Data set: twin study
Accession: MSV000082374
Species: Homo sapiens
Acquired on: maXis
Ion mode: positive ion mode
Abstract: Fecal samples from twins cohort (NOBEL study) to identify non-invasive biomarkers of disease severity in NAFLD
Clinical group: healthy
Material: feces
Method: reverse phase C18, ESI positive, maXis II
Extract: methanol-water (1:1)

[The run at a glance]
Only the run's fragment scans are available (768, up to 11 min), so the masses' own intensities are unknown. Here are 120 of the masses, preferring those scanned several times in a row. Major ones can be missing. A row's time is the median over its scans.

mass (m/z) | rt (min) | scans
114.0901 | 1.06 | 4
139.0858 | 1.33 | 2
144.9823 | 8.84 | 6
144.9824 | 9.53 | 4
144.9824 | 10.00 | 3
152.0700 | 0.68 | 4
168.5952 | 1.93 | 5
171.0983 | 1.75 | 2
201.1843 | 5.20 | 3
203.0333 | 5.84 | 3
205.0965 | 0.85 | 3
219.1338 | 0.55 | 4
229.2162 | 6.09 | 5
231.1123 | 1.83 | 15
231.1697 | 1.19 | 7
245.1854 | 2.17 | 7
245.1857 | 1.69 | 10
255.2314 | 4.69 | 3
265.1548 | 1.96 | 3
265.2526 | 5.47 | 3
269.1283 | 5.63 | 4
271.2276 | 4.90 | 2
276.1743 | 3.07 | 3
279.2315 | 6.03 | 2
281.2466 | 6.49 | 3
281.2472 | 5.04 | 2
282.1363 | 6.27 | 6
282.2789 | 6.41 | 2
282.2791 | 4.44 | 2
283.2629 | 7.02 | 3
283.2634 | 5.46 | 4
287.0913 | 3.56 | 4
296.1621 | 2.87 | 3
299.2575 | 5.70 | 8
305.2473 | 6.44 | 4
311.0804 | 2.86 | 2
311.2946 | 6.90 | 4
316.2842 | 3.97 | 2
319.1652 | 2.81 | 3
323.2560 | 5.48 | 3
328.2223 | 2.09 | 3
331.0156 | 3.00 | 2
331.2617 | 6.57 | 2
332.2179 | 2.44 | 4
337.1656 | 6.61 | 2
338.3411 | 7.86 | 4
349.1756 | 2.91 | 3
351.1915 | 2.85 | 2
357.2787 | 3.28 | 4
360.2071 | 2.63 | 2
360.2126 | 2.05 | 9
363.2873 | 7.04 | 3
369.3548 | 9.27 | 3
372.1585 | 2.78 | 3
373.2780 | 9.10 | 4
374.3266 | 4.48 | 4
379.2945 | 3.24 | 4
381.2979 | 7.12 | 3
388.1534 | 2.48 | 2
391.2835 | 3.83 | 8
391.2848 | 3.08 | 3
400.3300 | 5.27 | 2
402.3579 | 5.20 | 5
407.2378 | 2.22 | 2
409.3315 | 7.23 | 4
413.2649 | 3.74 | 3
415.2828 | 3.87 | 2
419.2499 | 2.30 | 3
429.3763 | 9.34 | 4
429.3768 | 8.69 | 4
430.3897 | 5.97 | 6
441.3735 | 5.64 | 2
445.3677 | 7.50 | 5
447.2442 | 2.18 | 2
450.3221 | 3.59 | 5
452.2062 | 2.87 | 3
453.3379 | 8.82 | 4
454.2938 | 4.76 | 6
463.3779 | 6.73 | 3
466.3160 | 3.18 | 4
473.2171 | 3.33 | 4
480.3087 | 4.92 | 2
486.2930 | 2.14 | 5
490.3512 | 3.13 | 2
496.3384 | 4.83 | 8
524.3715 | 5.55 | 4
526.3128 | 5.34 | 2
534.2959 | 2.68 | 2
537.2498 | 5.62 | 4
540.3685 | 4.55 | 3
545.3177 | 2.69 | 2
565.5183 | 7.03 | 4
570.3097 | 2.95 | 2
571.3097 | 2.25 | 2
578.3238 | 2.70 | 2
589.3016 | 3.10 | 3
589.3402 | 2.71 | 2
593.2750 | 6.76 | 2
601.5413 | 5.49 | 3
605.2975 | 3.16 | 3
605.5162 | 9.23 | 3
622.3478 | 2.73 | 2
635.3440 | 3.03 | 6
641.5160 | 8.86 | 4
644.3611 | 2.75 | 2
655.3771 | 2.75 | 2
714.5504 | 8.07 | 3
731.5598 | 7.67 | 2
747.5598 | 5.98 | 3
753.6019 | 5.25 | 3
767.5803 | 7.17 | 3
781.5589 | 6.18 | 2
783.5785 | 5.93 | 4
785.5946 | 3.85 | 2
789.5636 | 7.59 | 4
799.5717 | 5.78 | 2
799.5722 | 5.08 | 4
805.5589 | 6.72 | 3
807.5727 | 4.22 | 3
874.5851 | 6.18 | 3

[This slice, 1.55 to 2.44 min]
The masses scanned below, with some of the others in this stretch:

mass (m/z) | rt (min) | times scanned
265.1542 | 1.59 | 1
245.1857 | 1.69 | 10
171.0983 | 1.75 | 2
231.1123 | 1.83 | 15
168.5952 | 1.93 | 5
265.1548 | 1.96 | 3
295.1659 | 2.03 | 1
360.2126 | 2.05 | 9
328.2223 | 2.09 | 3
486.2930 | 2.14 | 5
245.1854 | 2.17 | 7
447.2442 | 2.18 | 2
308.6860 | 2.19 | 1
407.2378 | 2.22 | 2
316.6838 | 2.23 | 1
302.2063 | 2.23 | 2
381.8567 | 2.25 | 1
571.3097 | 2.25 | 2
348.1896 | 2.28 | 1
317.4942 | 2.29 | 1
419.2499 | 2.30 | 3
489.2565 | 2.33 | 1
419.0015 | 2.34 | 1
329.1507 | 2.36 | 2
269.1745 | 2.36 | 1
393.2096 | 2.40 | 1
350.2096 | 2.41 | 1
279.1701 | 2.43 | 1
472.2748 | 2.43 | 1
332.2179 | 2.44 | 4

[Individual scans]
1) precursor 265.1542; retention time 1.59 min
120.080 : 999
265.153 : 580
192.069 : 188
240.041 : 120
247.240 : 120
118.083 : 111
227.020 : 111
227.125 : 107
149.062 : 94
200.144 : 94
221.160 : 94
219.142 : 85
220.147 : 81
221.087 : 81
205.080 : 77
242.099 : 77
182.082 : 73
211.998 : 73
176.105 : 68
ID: Likely formula C14H20N2O3 ([M+H]+, ion C14H21N2O3+).
Structure candidates for C14H20N2O3 [M+H]+, most likely first:
  0.13 Phenylalanylvaline, CC(C)C(NC(=O)C(N)Cc1ccccc1)C(=O)O
  0.87 something else
Annotated peaks:
  120.080 C8H10N+
  176.105 C11H14NO+
  182.082 C9H12NO3+
  265.153 precursor

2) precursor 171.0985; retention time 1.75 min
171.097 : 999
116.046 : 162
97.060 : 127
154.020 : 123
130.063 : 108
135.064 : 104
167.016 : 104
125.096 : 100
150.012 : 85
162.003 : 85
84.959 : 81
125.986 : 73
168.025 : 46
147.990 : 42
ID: Tentative composition C7H16NaO3+. This scan alone may not settle the call.

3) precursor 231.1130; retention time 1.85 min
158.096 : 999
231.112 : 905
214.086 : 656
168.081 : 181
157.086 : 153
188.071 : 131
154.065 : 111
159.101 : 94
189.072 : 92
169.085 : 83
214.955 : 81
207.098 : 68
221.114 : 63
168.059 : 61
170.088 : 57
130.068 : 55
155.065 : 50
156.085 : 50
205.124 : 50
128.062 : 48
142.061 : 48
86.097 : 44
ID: Likely Tetrahydroharman-3-carboxylic acid, CC1NC(C(=O)O)Cc2c1[nH]c1ccccc21 (C13H14N2O2, [M+H]+). This scan alone may not settle the call.
Structure candidates for C13H14N2O2 [M+H]+, most likely first:
  0.80 Tetrahydroharman-3-carboxylic acid, CC1NC(C(=O)O)Cc2c1[nH]c1ccccc21
  0.20 something else
Annotated peaks:
  154.065 C11H8N+
  158.096 C11H12N+
  168.081 C12H10N+
  188.071 C11H10NO2+
  214.086 C13H12NO2+
  231.112 precursor

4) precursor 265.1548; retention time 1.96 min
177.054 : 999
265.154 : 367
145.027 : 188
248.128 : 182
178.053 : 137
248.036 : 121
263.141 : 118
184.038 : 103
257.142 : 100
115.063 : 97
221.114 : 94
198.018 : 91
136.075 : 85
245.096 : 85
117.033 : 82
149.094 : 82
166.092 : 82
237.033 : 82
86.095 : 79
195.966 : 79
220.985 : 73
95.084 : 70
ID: Likely Feruloylputrescine, COc1cc(C=CC(=O)NCCCCN)ccc1O or a close isomer (C14H20N2O3, [M+H]+).
Structure candidates for C14H20N2O3 [M+H]+, most likely first:
  0.47 Feruloylputrescine, COc1cc(C=CC(=O)NCCCCN)ccc1O
  0.12 COc1ccc(C=CC(=O)NCCCCN)cc1O
  0.41 something else
Annotated peaks:
  86.095 C5H12N+
  95.084 C7H11+
  117.033 C8H5O+
  136.075 C8H10NO+
  145.027 C9H5O2+
  149.094 C10H13O+
  177.054 C10H9O3+
  248.128 C14H18NO3+
  265.154 precursor

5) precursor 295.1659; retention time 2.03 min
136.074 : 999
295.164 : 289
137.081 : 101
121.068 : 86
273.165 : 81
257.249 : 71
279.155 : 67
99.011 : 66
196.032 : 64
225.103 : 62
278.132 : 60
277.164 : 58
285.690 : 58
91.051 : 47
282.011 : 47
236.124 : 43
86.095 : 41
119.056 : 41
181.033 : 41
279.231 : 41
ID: Tentatively H-Tyr-Ile-OH, CCC(C)C(NC(=O)C(N)Cc1ccc(O)cc1)C(=O)O or a related isomer (C15H22N2O4, [M+H]+).
Annotated peaks:
  86.095 C5H12N+
  136.074 C8H10NO+
  137.081 C5H13O4+
  295.164 precursor

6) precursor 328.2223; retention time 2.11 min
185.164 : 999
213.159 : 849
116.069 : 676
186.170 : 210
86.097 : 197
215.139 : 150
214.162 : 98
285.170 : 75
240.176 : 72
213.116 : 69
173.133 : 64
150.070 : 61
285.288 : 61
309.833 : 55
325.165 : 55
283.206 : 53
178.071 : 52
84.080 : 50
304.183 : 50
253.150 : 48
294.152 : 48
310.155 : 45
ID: Likely formula C16H29N3O4 ([M+H]+, ion C16H30N3O4+). Class: Carboxylic acids and derivatives.
Structure candidates for C16H29N3O4 [M+H]+, most likely first:
  0.29 Val-Leu-Pro, CC(C)CC(NC(=O)C(N)C(C)C)C(=O)N1CCCC1C(=O)O
  0.14 Val-Ile-Pro, CCC(C)C(NC(=O)C(N)C(C)C)C(=O)N1CCCC1C(=O)O
  0.06 Ile-Val-Pro, CCC(C)C(N)C(=O)NC(C(=O)N1CCCC1C(=O)O)C(C)C
  0.05 Leu-Val-Pro, CC(C)CC(N)C(=O)NC(C(=O)N1CCCC1C(=O)O)C(C)C
  0.46 something else
Annotated peaks:
  84.080 C5H10N+
  86.097 C5H12N+
  116.069 C5H10NO2+
  185.164 C10H21N2O+
  213.159 C11H21N2O2+
  215.139 C10H19N2O3+

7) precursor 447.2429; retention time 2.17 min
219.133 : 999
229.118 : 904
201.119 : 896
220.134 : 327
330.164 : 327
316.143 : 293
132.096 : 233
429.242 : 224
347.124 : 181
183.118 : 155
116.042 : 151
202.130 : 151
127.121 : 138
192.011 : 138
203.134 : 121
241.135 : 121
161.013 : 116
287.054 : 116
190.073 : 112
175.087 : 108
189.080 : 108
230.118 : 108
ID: Likely formula C19H34N4O8 ([M+H]+, ion C19H35N4O8+). This scan alone may not settle the call.
Annotated peaks:
  127.121 C7H15N2+
  175.087 C10H11N2O+
  219.133 C9H19N2O4+
  229.118 C10H17N2O4+
  230.118 C14H16NO2+
  330.164 C14H24N3O6+

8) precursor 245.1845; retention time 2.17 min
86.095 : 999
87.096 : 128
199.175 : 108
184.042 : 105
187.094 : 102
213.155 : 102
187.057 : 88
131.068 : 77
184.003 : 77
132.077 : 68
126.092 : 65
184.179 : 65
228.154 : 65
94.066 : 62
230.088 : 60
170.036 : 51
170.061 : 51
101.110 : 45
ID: Likely formula C12H24N2O3 ([M+H]+, ion C12H25N2O3+). Class: Carboxylic acids and derivatives.
Structure candidates for C12H24N2O3 [M+H]+, most likely first:
  0.09 Leucylleucine, CC(C)CC(N)C(=O)NC(CC(C)C)C(=O)O
  0.07 H-Leu-Ile-OH, CCC(C)C(NC(=O)C(N)CC(C)C)C(=O)O
  0.03 H-Ile-Leu-OH, CCC(C)C(N)C(=O)NC(CC(C)C)C(=O)O
  0.81 something else
Annotated peaks:
  86.095 C5H12N+
  126.092 C7H12NO+

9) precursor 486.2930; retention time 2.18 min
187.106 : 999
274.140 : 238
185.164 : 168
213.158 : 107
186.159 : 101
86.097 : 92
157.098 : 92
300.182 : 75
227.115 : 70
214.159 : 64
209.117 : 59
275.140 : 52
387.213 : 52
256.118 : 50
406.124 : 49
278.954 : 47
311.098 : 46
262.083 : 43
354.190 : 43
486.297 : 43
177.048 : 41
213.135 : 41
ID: Likely formula C22H39N5O7 ([M+H]+, ion C22H40N5O7+). Class: Polypeptides. This scan alone may not settle the call.
Annotated peaks:
  86.097 C5H12N+
  185.164 C10H21N2O+
  186.159 C9H20N3O+
  187.106 C8H15N2O3+
  209.117 C12H17O3+
  213.158 C11H21N2O2+
  214.159 C15H20N+

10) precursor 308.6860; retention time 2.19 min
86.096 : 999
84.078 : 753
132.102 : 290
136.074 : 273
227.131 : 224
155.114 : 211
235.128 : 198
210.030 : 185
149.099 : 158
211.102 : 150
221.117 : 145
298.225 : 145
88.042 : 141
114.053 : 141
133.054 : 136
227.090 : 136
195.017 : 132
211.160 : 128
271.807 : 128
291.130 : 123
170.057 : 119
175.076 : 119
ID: Small ions: 86.096 C5H12N+. Formula: undetermined. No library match.

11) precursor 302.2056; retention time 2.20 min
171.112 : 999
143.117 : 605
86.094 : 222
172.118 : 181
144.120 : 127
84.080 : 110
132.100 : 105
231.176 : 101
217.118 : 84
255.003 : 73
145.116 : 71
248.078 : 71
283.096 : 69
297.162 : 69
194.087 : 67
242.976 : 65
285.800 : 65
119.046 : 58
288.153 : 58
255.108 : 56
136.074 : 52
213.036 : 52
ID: Likely formula C14H27N3O4 ([M+H]+, ion C14H28N3O4+). This scan alone may not settle the call.
Structure candidates for C14H27N3O4 [M+H]+, most likely first:
  0.31 Ala-Ile-Val, CCC(C)C(NC(=O)C(C)N)C(=O)NC(C(=O)O)C(C)C
  0.09 Ile-Ala-Val, CCC(C)C(N)C(=O)NC(C)C(=O)NC(C(=O)O)C(C)C
  0.06 Ala-Leu-Val, CC(C)CC(NC(=O)C(C)N)C(=O)NC(C(=O)O)C(C)C
  0.05 Leu-Ala-Val, CC(C)CC(N)C(=O)NC(C)C(=O)NC(C(=O)O)C(C)C
  0.49 something else
Annotated peaks:
  84.080 C5H10N+
  132.100 C6H14NO2+
  136.074 C8H10NO+
  143.117 C7H15N2O+
  171.112 C8H15N2O2+
  217.118 C9H17N2O4+

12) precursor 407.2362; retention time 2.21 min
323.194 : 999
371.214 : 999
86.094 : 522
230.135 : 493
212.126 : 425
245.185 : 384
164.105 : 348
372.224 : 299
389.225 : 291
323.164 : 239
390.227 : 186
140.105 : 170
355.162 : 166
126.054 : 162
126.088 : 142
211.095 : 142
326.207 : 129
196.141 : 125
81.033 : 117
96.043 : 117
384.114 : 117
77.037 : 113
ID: Mass differences fit H2O to 389.225, 2 H2O to 371.214, C6H10O5 to 245.185. Formula: undetermined. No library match.

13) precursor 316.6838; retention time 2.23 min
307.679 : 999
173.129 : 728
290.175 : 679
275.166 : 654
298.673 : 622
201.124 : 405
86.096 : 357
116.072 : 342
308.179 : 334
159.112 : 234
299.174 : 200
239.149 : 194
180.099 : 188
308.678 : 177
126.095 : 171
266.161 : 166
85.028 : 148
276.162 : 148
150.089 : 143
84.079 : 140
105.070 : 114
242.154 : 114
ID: Mass differences fit H2O to 298.673. Small ions: 105.070 C8H9+, 86.096 C5H12N+, 85.028 C4H5O2+, 84.079 C5H10N+. Formula: undetermined. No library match.

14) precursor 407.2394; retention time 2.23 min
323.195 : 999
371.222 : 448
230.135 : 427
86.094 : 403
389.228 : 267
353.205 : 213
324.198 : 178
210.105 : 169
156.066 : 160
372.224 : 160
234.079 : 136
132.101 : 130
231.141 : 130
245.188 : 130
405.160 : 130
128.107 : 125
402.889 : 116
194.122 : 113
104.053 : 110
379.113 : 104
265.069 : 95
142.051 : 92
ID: Mass differences fit H2O to 389.228, 3 H2O to 353.205, C6H10O5 to 245.188. Small ions: 128.107 C7H14NO+. Formula: undetermined. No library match.

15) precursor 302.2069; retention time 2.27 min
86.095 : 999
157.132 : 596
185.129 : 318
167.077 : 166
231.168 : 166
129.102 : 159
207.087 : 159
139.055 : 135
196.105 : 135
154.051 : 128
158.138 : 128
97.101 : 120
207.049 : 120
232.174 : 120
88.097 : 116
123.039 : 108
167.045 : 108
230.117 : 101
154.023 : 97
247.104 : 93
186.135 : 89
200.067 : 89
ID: Tentative composition C14H28N3O4+.
Structure candidates for C14H27N3O4 [M+H]+, most likely first:
  0.37 Ala-Ile-Val, CCC(C)C(NC(=O)C(C)N)C(=O)NC(C(=O)O)C(C)C
  0.09 Ile-Ala-Val, CCC(C)C(N)C(=O)NC(C)C(=O)NC(C(=O)O)C(C)C
  0.09 Ala-Leu-Val, CC(C)CC(NC(=O)C(C)N)C(=O)NC(C(=O)O)C(C)C
  0.04 Leu-Ala-Val, CC(C)CC(N)C(=O)NC(C)C(=O)NC(C(=O)O)C(C)C
  0.41 something else
Annotated peaks:
  86.095 C5H12N+
  97.101 C7H13+
  123.039 C2H7N2O4+
  129.102 C6H13N2O+
  157.132 C8H17N2O+
  231.168 C11H23N2O3+

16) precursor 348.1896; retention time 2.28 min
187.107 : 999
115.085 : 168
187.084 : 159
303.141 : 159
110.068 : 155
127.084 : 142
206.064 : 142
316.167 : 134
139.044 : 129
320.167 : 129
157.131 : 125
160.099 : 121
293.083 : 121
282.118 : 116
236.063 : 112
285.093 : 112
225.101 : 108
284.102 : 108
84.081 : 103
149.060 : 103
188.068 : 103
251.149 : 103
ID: Small ions: 115.085 C5H11N2O+, 84.081 C5H10N+. Formula: undetermined. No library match.

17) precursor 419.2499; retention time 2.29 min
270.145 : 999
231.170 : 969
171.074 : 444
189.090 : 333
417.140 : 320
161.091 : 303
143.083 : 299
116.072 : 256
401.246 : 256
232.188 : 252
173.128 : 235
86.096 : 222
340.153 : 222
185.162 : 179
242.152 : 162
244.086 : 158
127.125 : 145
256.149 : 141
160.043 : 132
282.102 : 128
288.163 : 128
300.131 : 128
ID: Tentative composition C18H35N4O7+.
Structure candidates for C18H34N4O7 [M+H]+, most likely first:
  0.23 CC(C)CC(NC(=O)C(NC(=O)C(NC(=O)C(N)CO)C(C)O)C(C)C)C(=O)O
  0.03 CCC(C)C(NC(=O)C(NC(=O)C(NC(=O)C(N)CO)C(C)O)C(C)C)C(=O)O (in silico)
  0.74 something else
Annotated peaks:
  86.096 C5H12N+
  161.091 C6H13N2O3+
  173.128 C8H17N2O2+
  185.162 C10H21N2O+
  189.090 C12H13O2+
  231.170 C11H23N2O3+
  242.152 C16H20NO+
  256.149 C8H22N3O6+

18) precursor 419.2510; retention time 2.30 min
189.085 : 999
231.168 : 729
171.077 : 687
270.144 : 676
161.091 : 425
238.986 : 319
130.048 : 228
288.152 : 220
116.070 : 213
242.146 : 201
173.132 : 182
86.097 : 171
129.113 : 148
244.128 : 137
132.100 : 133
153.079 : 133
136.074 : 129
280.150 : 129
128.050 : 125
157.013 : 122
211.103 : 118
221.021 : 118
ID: Tentative composition C18H35N4O7+. This scan alone may not settle the call.
Annotated peaks:
  116.070 C5H10NO2+
  129.113 C5H13N4+
  136.074 C8H10NO+
  157.013 C6H5O5+
  161.091 C6H13N2O3+
  171.077 C7H11N2O3+
  173.132 C13H17+
  189.085 C7H13N2O4+
  211.103 C5H15N4O5+
  231.168 C11H23N2O3+
  244.128 C10H18N3O4+
  270.144 C12H20N3O4+
  280.150 C10H22N3O6+
  288.152 C12H22N3O5+

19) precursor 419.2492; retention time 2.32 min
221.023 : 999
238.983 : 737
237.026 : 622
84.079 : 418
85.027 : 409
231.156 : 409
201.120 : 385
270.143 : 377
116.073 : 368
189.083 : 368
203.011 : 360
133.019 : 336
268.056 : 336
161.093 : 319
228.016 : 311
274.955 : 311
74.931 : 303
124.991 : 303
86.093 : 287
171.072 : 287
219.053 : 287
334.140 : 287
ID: Tentative composition C18H35N4O7+. This scan alone may not settle the call.

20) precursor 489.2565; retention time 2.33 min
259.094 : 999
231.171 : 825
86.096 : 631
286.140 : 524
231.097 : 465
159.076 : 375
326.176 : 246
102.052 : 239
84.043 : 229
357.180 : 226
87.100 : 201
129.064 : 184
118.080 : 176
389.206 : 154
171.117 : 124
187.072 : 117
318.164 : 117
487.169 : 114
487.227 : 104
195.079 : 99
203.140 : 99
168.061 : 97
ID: Tentative composition C21H37N4O9+.
Annotated peaks:
  86.096 C5H12N+
  129.064 C5H9N2O2+
  159.076 C6H11N2O3+
  168.061 C3H10N3O5+
  171.117 C13H15+
  187.072 C7H11N2O4+
  195.079 C14H11O+
  231.097 C9H15N2O5+
  318.164 C13H24N3O6+
  326.176 C20H24NO3+
  357.180 C20H25N2O4+

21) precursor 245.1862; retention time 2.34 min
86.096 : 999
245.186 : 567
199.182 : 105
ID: Likely formula C12H24N2O3 ([M+H]+, ion C12H25N2O3+). This scan alone may not settle the call.
Structure candidates for C12H24N2O3 [M+H]+, most likely first:
  0.13 Leucylleucine, CC(C)CC(N)C(=O)NC(CC(C)C)C(=O)O
  0.06 H-Leu-Ile-OH, CCC(C)C(NC(=O)C(N)CC(C)C)C(=O)O
  0.03 H-Ile-Leu-OH, CCC(C)C(N)C(=O)NC(CC(C)C)C(=O)O
  0.78 something else
Annotated peaks:
  86.096 C5H12N+
  245.186 precursor

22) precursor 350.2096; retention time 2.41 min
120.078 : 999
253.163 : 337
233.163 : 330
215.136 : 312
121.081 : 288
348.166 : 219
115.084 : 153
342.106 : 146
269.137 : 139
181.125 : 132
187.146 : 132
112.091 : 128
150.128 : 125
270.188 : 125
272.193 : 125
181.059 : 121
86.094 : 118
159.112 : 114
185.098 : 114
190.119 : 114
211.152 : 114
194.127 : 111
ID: Tentative composition C18H28N3O4+. This scan alone may not settle the call.

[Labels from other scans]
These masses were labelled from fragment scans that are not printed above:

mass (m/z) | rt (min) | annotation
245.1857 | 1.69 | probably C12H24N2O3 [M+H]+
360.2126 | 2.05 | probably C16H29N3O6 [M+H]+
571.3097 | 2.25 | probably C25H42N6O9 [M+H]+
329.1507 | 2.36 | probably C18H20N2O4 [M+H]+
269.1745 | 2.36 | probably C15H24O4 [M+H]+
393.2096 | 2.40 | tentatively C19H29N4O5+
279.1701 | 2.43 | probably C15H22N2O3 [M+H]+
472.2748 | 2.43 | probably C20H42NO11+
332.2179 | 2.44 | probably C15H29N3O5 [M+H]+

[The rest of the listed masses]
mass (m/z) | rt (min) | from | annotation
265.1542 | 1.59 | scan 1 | probably C14H20N2O3 [M+H]+
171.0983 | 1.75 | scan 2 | tentatively C7H16NaO3+
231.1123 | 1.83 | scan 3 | likely Tetrahydroharman-3-carboxylic acid, C13H14N2O2 [M+H]+
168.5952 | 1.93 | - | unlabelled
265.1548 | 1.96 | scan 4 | likely Feruloylputrescine or an isomer, C14H20N2O3 [M+H]+
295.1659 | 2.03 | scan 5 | tentatively H-Tyr-Ile-OH or an isomer, C15H22N2O4 [M+H]+
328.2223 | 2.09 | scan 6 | probably C16H29N3O4 [M+H]+
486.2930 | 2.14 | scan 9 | probably C22H39N5O7 [M+H]+
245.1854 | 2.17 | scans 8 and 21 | probably C12H24N2O3 [M+H]+
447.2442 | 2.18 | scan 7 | probably C19H34N4O8 [M+H]+
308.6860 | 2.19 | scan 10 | unlabelled
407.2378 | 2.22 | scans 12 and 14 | unlabelled
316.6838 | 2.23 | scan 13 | unlabelled
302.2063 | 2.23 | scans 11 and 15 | probably C14H27N3O4 [M+H]+
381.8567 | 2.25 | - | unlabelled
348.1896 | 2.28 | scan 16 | unlabelled
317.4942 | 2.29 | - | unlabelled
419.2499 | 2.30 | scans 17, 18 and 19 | tentatively C18H35N4O7+
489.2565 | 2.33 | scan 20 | tentatively C21H37N4O9+
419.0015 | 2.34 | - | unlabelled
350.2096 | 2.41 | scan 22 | tentatively C18H28N3O4+